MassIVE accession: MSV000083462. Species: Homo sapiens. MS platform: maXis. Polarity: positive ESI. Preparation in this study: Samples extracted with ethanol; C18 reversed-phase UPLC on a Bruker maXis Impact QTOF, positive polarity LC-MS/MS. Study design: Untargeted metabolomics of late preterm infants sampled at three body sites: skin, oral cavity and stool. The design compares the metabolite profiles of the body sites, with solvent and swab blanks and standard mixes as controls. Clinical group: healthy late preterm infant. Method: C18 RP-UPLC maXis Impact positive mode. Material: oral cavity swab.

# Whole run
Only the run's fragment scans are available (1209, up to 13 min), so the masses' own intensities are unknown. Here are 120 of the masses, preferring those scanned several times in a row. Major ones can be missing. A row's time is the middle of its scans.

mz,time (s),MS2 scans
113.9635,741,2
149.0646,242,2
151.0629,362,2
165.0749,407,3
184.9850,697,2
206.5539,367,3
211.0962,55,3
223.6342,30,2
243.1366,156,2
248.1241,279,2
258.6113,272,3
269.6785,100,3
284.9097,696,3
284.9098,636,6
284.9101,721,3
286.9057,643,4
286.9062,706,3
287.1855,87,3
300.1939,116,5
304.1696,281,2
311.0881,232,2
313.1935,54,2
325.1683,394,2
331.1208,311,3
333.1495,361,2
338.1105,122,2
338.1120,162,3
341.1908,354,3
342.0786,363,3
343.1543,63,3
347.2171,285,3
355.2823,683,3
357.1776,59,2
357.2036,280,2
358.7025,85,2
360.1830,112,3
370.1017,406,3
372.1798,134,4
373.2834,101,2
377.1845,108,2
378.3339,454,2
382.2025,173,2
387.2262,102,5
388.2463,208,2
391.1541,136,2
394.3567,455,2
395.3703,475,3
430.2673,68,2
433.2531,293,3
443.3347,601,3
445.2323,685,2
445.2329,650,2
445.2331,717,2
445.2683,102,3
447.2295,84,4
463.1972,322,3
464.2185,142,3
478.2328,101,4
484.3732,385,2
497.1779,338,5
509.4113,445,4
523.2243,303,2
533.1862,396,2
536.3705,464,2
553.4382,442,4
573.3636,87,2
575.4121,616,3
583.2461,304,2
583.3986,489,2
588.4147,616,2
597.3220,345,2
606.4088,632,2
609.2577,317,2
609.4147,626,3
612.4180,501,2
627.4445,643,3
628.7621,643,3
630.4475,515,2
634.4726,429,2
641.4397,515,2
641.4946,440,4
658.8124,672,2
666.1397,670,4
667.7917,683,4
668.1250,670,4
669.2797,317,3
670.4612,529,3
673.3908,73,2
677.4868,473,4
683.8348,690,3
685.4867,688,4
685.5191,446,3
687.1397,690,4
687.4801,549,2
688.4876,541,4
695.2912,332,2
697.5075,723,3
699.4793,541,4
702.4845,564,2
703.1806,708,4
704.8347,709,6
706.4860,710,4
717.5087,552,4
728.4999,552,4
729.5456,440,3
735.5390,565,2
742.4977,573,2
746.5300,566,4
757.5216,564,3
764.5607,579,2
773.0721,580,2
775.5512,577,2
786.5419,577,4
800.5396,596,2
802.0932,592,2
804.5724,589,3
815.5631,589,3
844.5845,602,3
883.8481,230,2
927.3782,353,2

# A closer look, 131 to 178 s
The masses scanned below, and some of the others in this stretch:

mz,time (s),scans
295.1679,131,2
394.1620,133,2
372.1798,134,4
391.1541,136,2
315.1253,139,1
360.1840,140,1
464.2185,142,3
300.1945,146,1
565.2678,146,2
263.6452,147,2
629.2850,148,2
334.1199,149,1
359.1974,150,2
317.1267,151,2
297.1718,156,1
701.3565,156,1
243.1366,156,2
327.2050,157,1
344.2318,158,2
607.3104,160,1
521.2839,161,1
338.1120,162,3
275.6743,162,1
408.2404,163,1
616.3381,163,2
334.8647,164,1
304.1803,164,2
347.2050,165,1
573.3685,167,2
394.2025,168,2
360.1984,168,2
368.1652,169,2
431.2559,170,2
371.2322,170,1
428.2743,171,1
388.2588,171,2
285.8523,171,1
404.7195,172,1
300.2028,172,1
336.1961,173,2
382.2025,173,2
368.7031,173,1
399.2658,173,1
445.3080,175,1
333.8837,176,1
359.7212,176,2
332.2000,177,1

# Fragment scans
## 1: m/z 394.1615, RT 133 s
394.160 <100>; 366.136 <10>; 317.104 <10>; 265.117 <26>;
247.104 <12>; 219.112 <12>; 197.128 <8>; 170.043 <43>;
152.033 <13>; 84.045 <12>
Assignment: Likely formula C16H25N3O7 ([M+Na]+, ion C16H25N3NaO7+). Confidence 0.97. Likely class: Polypeptides.
Possible structures for C16H25N3O7 [M+Na]+ (probability): CCC(C)C(NC(=O)C1CCC(=O)N1)C(=O)NC(CCC(=O)O)C(=O)O (in silico), p=14% | CC(C)CC(NC(=O)C1CCC(=O)N1)C(=O)NC(CCC(=O)O)C(=O)O (in silico), p=6% | something else, p=80%
Peaks: 84.045 C4H6NO+ | 265.117 C11H18N2NaO4+ | 394.160 precursor

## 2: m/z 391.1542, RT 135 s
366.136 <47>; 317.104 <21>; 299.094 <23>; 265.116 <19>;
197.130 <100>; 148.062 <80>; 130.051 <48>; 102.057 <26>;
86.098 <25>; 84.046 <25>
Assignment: Small ions: 102.057 C4H8NO2+, 86.098 C5H12N+, 84.046 C4H6NO+.

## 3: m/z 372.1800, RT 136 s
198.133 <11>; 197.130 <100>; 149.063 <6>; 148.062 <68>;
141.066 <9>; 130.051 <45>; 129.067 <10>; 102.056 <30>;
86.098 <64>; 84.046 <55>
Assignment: Appears at about the same time as scan 1, and the two masses fit one molecule, C16H25N3O7, as [M+Na]+ there and [M+H]+ here. The ion is then C16H26N3O7+.
Possible structures (probability): CC(C)CC(NC(=O)C1CCC(=O)N1)C(=O)NC(CCC(=O)O)C(=O)O as [M+H]+ (in silico), p=15% | Glu-Leu-Glu, CC(C)CC(NC(=O)C(N)CCC(=O)O)C(=O)NC(CCC(=O)O)C(=O)O as [M+H-H2O]+, p=10% | something else, p=75%
Peaks: 84.046 C4H6NO+ | 86.098 C5H12N+ | 102.056 C4H8NO2+ | 129.067 C5H9N2O2+ | 130.051 C5H8NO3+ | 141.066 C6H9N2O2+ | 148.062 C5H10NO4+ | 197.130 C10H17N2O2+

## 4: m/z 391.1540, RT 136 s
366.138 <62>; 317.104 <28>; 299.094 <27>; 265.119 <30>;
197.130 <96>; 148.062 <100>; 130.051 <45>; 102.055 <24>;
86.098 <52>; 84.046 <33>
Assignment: Small ions: 102.055 C4H8NO2+, 86.098 C5H12N+, 84.046 C4H6NO+.

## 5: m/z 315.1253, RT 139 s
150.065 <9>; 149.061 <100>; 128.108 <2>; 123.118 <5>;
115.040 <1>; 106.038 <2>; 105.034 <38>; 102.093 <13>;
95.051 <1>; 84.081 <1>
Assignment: [M+H]+ of C18H18O5; probably Diethylene glycol dibenzoate, O=C(OCCOCCOC(=O)c1ccccc1)c1ccccc1 or a near isomer. Confidence 0.89.
Possible structures for C18H18O5 [M+H]+ (probability): Diethylene glycol dibenzoate, O=C(OCCOCCOC(=O)c1ccccc1)c1ccccc1, p=48% | something else, p=52%
Peaks: 105.034 C7H5O+ | 149.061 C9H9O2+

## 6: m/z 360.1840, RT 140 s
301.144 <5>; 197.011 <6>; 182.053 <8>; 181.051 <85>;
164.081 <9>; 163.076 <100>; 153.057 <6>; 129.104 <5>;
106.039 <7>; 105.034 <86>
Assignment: [M+NH4]+ of C20H22O5; best candidate, uncertain: Di(propylene glycol) dibenzoate, CC(COCC(C)OC(=O)c1ccccc1)OC(=O)c1ccccc1. Confidence 0.59. Likely class: Benzene and substituted derivatives.
Possible structures for C20H22O5 [M+NH4]+ (probability): Di(propylene glycol) dibenzoate, CC(COCC(C)OC(=O)c1ccccc1)OC(=O)c1ccccc1, p=59% | 2-(2-benzoyloxypropoxy)propyl benzoate, CC(COC(=O)c1ccccc1)OCC(C)OC(=O)c1ccccc1, p=14% | 2-(1-benzoyloxypropan-2-yloxy)propyl benzoate, CC(COC(=O)c1ccccc1)OC(C)COC(=O)c1ccccc1, p=6% | 3-(3-benzoyloxypropoxy)propyl benzoate, O=C(OCCCOCCCOC(=O)c1ccccc1)c1ccccc1, p=4% | something else, p=17%
Peaks: 105.034 C7H5O+ | 153.057 C8H9O3+ | 163.076 C10H11O2+ | 181.051 C9H9O4+ | 301.144 C18H21O4+ (loss of C2H5NO)

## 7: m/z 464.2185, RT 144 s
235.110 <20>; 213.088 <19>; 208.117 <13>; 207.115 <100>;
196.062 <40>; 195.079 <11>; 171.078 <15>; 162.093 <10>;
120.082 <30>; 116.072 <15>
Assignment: Likely formula C21H29N5O7 ([M+H]+, ion C21H30N5O7+). Confidence 1.00. Likely class: Polypeptides.
Possible structures for C21H29N5O7 [M+H]+ (probability): NC(=O)CC(NC(=O)C(Cc1ccccc1)NC(=O)C(N)CO)C(=O)N1CCCC1C(=O)O (in silico), p=22% | something else, p=78%
Peaks: 116.072 C5H10NO2+ | 120.082 C8H10N+ | 162.093 C10H12NO+ | 171.078 C7H11N2O3+ | 195.079 C9H11N2O3+ | 207.115 C11H15N2O2+ | 213.088 C9H13N2O4+

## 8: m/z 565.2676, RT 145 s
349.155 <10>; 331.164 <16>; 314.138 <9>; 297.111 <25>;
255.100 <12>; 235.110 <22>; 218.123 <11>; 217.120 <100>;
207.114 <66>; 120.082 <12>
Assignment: Candidate ion formulas, none certain: C30H37N4O7+, score 0.35; C35H37N2O5+, score 0.22; C27H41N4O7S+, score 0.14.

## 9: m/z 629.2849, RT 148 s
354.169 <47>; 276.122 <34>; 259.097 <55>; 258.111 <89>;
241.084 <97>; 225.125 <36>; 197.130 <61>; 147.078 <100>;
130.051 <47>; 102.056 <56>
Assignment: Small ions: 102.056 C4H8NO2+.

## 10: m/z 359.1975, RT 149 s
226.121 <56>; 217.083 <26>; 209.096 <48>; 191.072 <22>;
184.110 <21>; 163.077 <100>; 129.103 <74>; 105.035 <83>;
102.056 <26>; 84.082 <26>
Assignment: Best ion formula, uncertain: C20H27N2O4+. Confidence 0.55.
Peaks: 84.082 C5H10N+ | 102.056 C4H8NO2+ | 105.035 C7H5O+ | 129.103 C6H13N2O+ | 163.077 C10H11O2+ | 191.072 C11H11O3+ | 209.096 C15H13O+

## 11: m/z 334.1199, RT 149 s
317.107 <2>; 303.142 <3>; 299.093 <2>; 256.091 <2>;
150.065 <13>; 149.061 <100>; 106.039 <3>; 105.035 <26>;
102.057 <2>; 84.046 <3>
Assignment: Candidate ion formulas, none certain: C19H16N3O3+, score 0.33.

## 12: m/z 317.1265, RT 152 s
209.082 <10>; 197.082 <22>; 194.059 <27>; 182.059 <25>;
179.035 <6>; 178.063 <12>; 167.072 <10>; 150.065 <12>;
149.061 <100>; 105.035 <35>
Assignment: [M+H]+ of C18H18O5, probably Diethylene glycol dibenzoate, O=C(OCCOCCOC(=O)c1ccccc1)c1ccccc1. The selected precursor is its M+2 isotope peak. Confidence 0.75.

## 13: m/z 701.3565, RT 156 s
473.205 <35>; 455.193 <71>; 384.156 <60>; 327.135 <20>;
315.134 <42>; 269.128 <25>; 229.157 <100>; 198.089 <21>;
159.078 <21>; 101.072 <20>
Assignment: Candidate ion formulas, none certain: C42H48F3N2O4+, score 0.84. Top candidate: [M+H]+ of C42H47F3N2O4. Assuming C42H48F3N2O4+: peaks explained: 159.078 C6H11N2O3+, 101.072 C4H9N2O+.

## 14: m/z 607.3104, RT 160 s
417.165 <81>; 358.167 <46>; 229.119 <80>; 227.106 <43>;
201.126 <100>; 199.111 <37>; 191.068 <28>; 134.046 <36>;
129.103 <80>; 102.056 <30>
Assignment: Small ions: 102.056 C4H8NO2+.

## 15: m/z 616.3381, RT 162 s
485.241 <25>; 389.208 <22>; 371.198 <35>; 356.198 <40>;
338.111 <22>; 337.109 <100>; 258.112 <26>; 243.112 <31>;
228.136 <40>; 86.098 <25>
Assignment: Small ions: 86.098 C5H12N+. Candidate ion formulas, none certain: C36H46N3O6+, score 0.09.

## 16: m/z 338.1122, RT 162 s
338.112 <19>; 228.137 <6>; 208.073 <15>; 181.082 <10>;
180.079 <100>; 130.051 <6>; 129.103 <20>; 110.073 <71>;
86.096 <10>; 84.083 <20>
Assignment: Small ions: 86.096 C5H12N+, 84.083 C5H10N+. Candidate ion formulas, none certain: C11H21N3O7P+, score 0.20.

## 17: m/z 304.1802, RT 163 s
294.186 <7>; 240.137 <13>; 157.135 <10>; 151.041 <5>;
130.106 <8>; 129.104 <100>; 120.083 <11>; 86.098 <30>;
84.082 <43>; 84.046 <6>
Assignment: Small ions: 86.098 C5H12N+, 84.082 C5H10N+, 84.046 C4H6NO+.

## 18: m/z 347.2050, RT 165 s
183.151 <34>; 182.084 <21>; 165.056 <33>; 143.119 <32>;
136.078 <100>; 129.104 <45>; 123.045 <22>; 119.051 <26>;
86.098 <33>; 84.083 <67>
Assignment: Small ions: 86.098 C5H12N+, 84.083 C5H10N+.

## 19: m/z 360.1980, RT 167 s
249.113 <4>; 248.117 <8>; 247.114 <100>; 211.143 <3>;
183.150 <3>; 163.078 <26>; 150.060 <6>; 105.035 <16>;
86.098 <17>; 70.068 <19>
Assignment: Best ion formula, uncertain: C16H30N3O4S+. This scan alone may not settle the call. Confidence 0.69.
Peaks: 86.098 C5H12N+ | 105.035 C7H5O+ | 150.060 C5H12NO2S+

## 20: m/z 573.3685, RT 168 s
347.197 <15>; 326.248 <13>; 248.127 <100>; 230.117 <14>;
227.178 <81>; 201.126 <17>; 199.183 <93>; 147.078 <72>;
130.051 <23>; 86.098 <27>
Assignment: [M+H]+ of C26H48N6O8; a weak lead is CCC(C)C(NC(=O)C(N)CC(C)C)C(=O)NC(C(=O)NC(C(=O)NC(CCC(N)=O)C(=O)O)C(C)O)C(C)C or something close to it. This scan alone may not settle the call. Confidence 0.52.
Possible structures for C26H48N6O8 [M+H]+ (probability): CCC(C)C(NC(=O)C(N)CC(C)C)C(=O)NC(C(=O)NC(C(=O)NC(CCC(N)=O)C(=O)O)C(C)O)C(C)C, p=22% | something else, p=78%
Peaks: 86.098 C5H12N+ | 130.051 C5H8NO3+ | 147.078 C5H11N2O3+ | 199.183 C11H23N2O+ | 326.248 C17H32N3O3+ | 347.197 C14H27N4O6+

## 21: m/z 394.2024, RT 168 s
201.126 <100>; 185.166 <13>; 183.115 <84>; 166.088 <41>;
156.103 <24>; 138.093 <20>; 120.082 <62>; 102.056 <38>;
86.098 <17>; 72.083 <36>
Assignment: [M+H]+ of C19H27N3O6; probably Glu-Val-Phe, CC(C)C(NC(=O)C(N)CCC(=O)O)C(=O)NC(Cc1ccccc1)C(=O)O or a near isomer. Confidence 0.83. Likely class: Polypeptides.
Peaks: 86.098 C5H12N+ | 102.056 C4H8NO2+ | 120.082 C8H10N+ | 138.093 C8H12NO+ | 156.103 C8H14NO2+ | 166.088 C9H12NO2+ | 183.115 C9H15N2O2+ | 185.166 C10H21N2O+

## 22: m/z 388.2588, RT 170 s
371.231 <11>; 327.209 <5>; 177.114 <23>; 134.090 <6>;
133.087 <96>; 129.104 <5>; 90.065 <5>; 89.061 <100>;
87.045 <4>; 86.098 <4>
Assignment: Best structure, with high confidence: Octaethylene glycol, OCCOCCOCCOCCOCCOCCOCCOCCO (C16H34O9, [M+NH4]+). Confidence 0.92. Likely class: Organooxygen compounds.
Possible structures for C16H34O9 [M+NH4]+ (probability): Octaethylene glycol, OCCOCCOCCOCCOCCOCCOCCOCCO, p=92% | something else, p=8%
Peaks: 87.045 C4H7O2+ | 89.061 C4H9O2+ | 133.087 C6H13O3+ | 177.114 C8H17O4+ | 371.231 C16H35O9+ (loss of NH3)

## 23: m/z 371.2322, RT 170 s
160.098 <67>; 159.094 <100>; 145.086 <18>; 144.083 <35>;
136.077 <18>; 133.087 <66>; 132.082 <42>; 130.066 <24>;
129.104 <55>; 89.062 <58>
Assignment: Appears at about the same time as scan 22, and together they fit one molecule, C16H34O9, as [M+NH4]+ there and [M+H]+ here. From this scan alone: Small ions: 89.062 C4H9O2+.

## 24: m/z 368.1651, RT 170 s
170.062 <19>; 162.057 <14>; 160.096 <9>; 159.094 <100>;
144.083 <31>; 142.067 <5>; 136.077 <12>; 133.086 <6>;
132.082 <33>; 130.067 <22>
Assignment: [M+H]+ of C20H21N3O4; probably Tryptophyltyrosine, NC(Cc1c[nH]c2ccccc12)C(=O)NC(Cc1ccc(O)cc1)C(=O)O or a near isomer. Confidence 0.70. Likely class: Carboxylic acids and derivatives.
Peaks: 130.067 C9H8N+ | 132.082 C9H10N+ | 136.077 C8H10NO+ | 142.067 C10H8N+ | 144.083 C10H10N+ | 159.094 C10H11N2+ | 162.057 C9H8NO2+ | 170.062 C11H8NO+

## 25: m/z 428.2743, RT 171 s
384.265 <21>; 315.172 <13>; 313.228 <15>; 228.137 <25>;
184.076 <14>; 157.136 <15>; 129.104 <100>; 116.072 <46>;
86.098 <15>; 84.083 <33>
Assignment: Best ion formula, uncertain: C21H38N3O6+. This ion alone may not settle the call. Confidence 0.83.
Peaks: 84.083 C5H10N+ | 86.098 C5H12N+ | 116.072 C5H10NO2+ | 129.104 C6H13N2O+ | 184.076 C12H10NO+ | 313.228 C20H29N2O+ | 315.172 C18H23N2O3+

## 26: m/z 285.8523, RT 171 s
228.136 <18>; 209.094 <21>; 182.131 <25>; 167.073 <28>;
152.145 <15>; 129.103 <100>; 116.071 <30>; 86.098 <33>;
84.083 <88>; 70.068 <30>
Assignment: Small ions: 84.083 C5H10N+.

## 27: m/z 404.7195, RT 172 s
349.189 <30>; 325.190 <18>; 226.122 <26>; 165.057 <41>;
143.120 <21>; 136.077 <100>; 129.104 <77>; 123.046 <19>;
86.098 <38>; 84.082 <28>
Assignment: Small ions: 86.098 C5H12N+, 84.082 C5H10N+.

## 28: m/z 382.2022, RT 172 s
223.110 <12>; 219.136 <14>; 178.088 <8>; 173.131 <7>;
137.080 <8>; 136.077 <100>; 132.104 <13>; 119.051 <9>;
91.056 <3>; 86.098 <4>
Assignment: Likely formula C18H27N3O6 ([M+H]+, ion C18H28N3O6+). Confidence 1.00. Likely class: Polypeptides.
Peaks: 119.051 C8H7O+ | 132.104 C6H14NO2+ | 136.077 C8H10NO+ | 173.131 C8H17N2O2+ | 178.088 C10H12NO2+

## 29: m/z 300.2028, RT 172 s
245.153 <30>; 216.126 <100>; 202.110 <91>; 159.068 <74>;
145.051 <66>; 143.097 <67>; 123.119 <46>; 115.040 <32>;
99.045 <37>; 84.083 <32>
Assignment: Small ions: 123.119 C9H15+, 84.083 C5H10N+.

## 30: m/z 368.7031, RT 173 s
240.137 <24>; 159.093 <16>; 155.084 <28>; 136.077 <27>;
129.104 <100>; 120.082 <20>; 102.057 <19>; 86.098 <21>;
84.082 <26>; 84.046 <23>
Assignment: Small ions: 102.057 C4H8NO2+, 86.098 C5H12N+, 84.082 C5H10N+, 84.046 C4H6NO+.

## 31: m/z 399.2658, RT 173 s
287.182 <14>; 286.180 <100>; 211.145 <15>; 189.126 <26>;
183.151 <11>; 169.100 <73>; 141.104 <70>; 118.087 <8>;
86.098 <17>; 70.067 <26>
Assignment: Best ion formula, uncertain: C19H35N4O5+. This scan alone may not settle the call. Confidence 0.71.
Peaks: 86.098 C5H12N+ | 118.087 C5H12NO2+ | 141.104 C7H13N2O+ | 183.151 C10H19N2O+ | 211.145 C11H19N2O2+ | 286.180 C18H24NO2+

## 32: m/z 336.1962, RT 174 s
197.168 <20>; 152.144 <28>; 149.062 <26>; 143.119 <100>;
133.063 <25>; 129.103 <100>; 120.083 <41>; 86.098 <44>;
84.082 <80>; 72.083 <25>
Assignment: [M+H]+ of C17H25N3O4; a weak lead is Ala-Val-Phe, CC(N)C(=O)NC(C(=O)NC(Cc1ccccc1)C(=O)O)C(C)C or something close to it. This scan alone may not settle the call. Confidence 0.54.
Peaks: 72.083 C4H10N+ | 84.082 C5H10N+ | 86.098 C5H12N+ | 120.083 C8H10N+ | 129.103 C6H13N2O+ | 143.119 C7H15N2O+ | 152.144 C10H18N+ | 197.168 C11H21N2O+

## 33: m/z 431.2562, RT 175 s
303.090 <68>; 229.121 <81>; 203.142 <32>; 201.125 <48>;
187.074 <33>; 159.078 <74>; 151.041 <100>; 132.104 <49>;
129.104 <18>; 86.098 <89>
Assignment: Small ions: 86.098 C5H12N+.

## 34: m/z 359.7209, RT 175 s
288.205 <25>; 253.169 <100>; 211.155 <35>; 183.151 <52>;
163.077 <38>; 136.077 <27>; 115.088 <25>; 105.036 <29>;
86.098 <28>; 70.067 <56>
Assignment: Small ions: 115.088 C5H11N2O+, 86.098 C5H12N+.

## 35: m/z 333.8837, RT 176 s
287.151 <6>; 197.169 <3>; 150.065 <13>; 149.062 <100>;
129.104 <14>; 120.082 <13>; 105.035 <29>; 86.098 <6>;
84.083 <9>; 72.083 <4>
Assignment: Small ions: 129.104 C6H13N2O+, 86.098 C5H12N+, 84.083 C5H10N+.

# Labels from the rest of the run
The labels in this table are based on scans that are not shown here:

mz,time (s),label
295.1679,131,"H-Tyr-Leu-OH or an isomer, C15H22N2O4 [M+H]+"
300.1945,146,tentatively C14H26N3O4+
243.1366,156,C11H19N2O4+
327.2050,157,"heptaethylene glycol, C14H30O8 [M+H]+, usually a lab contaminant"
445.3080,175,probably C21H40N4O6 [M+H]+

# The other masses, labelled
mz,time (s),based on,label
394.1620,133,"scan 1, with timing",probably [M+Na]+ of the molecule that gives 372.1798 (C16H25N3O7)
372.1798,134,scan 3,probably C16H25N3O7 [M+H]+
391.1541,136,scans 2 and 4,unlabelled
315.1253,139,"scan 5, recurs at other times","likely Diethylene glycol dibenzoate or an isomer, C18H18O5 [M+H]+, usually a lab contaminant (perhaps background, or a peak's tail)"
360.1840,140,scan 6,"tentatively Di(propylene glycol) dibenzoate, C20H22O5 [M+NH4]+, usually a lab contaminant"
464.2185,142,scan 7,probably C21H29N5O7 [M+H]+
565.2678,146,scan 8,unlabelled
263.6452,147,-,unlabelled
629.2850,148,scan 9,unlabelled
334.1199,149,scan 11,unlabelled
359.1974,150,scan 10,tentatively C20H27N2O4+
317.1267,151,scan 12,perhaps an isotope peak of C18H19O5+
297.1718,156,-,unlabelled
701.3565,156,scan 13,unlabelled
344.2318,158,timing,"probably [M+NH4]+ of the molecule that gives 327.2050 (heptaethylene glycol), usually a lab contaminant"
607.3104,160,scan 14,unlabelled
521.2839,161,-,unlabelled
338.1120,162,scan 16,unlabelled
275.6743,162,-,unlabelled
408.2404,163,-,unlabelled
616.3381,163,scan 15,unlabelled
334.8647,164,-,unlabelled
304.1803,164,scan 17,unlabelled
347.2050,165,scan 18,unlabelled
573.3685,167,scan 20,"tentatively CCC(C)C(NC(=O)C(N)CC(C)C)C(=O)NC(C(=O)NC(C(=O)NC(CCC(N)=O)C(=O)O)C(C)O)C(C)C or an isomer, C26H48N6O8 [M+H]+"
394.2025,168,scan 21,"likely Glu-Val-Phe or an isomer, C19H27N3O6 [M+H]+"
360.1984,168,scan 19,tentatively C16H30N3O4S+
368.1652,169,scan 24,"likely Tryptophyltyrosine or an isomer, C20H21N3O4 [M+H]+"
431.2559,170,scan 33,unlabelled
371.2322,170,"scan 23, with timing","probably [M+H]+ of the molecule that gives 388.2588 (Octaethylene glycol), usually a lab contaminant"
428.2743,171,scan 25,tentatively C21H38N3O6+
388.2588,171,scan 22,"Octaethylene glycol, C16H34O9 [M+NH4]+, usually a lab contaminant"
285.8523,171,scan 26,unlabelled
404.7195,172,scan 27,unlabelled
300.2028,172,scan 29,unlabelled
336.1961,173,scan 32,"tentatively Ala-Val-Phe or an isomer, C17H25N3O4 [M+H]+"
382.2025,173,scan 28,probably C18H27N3O6 [M+H]+
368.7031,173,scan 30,unlabelled
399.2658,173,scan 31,tentatively C19H35N4O5+
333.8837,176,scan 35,unlabelled
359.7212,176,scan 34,unlabelled
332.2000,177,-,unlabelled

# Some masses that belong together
- At 134 s, 2 masses probably come from one molecule, C16H25N3O7: 372.1798 [M+H]+ and 394.1620 [M+Na]+.
- At 157 s, 2 masses probably come from one molecule, heptaethylene glycol (C14H30O8), usually a lab contaminant: 327.2050 [M+H]+ and 344.2318 [M+NH4]+.
- At 171 s, 2 masses probably come from one molecule, Octaethylene glycol (C16H34O9), usually a lab contaminant: 388.2588 [M+NH4]+ and 371.2322 [M+H]+.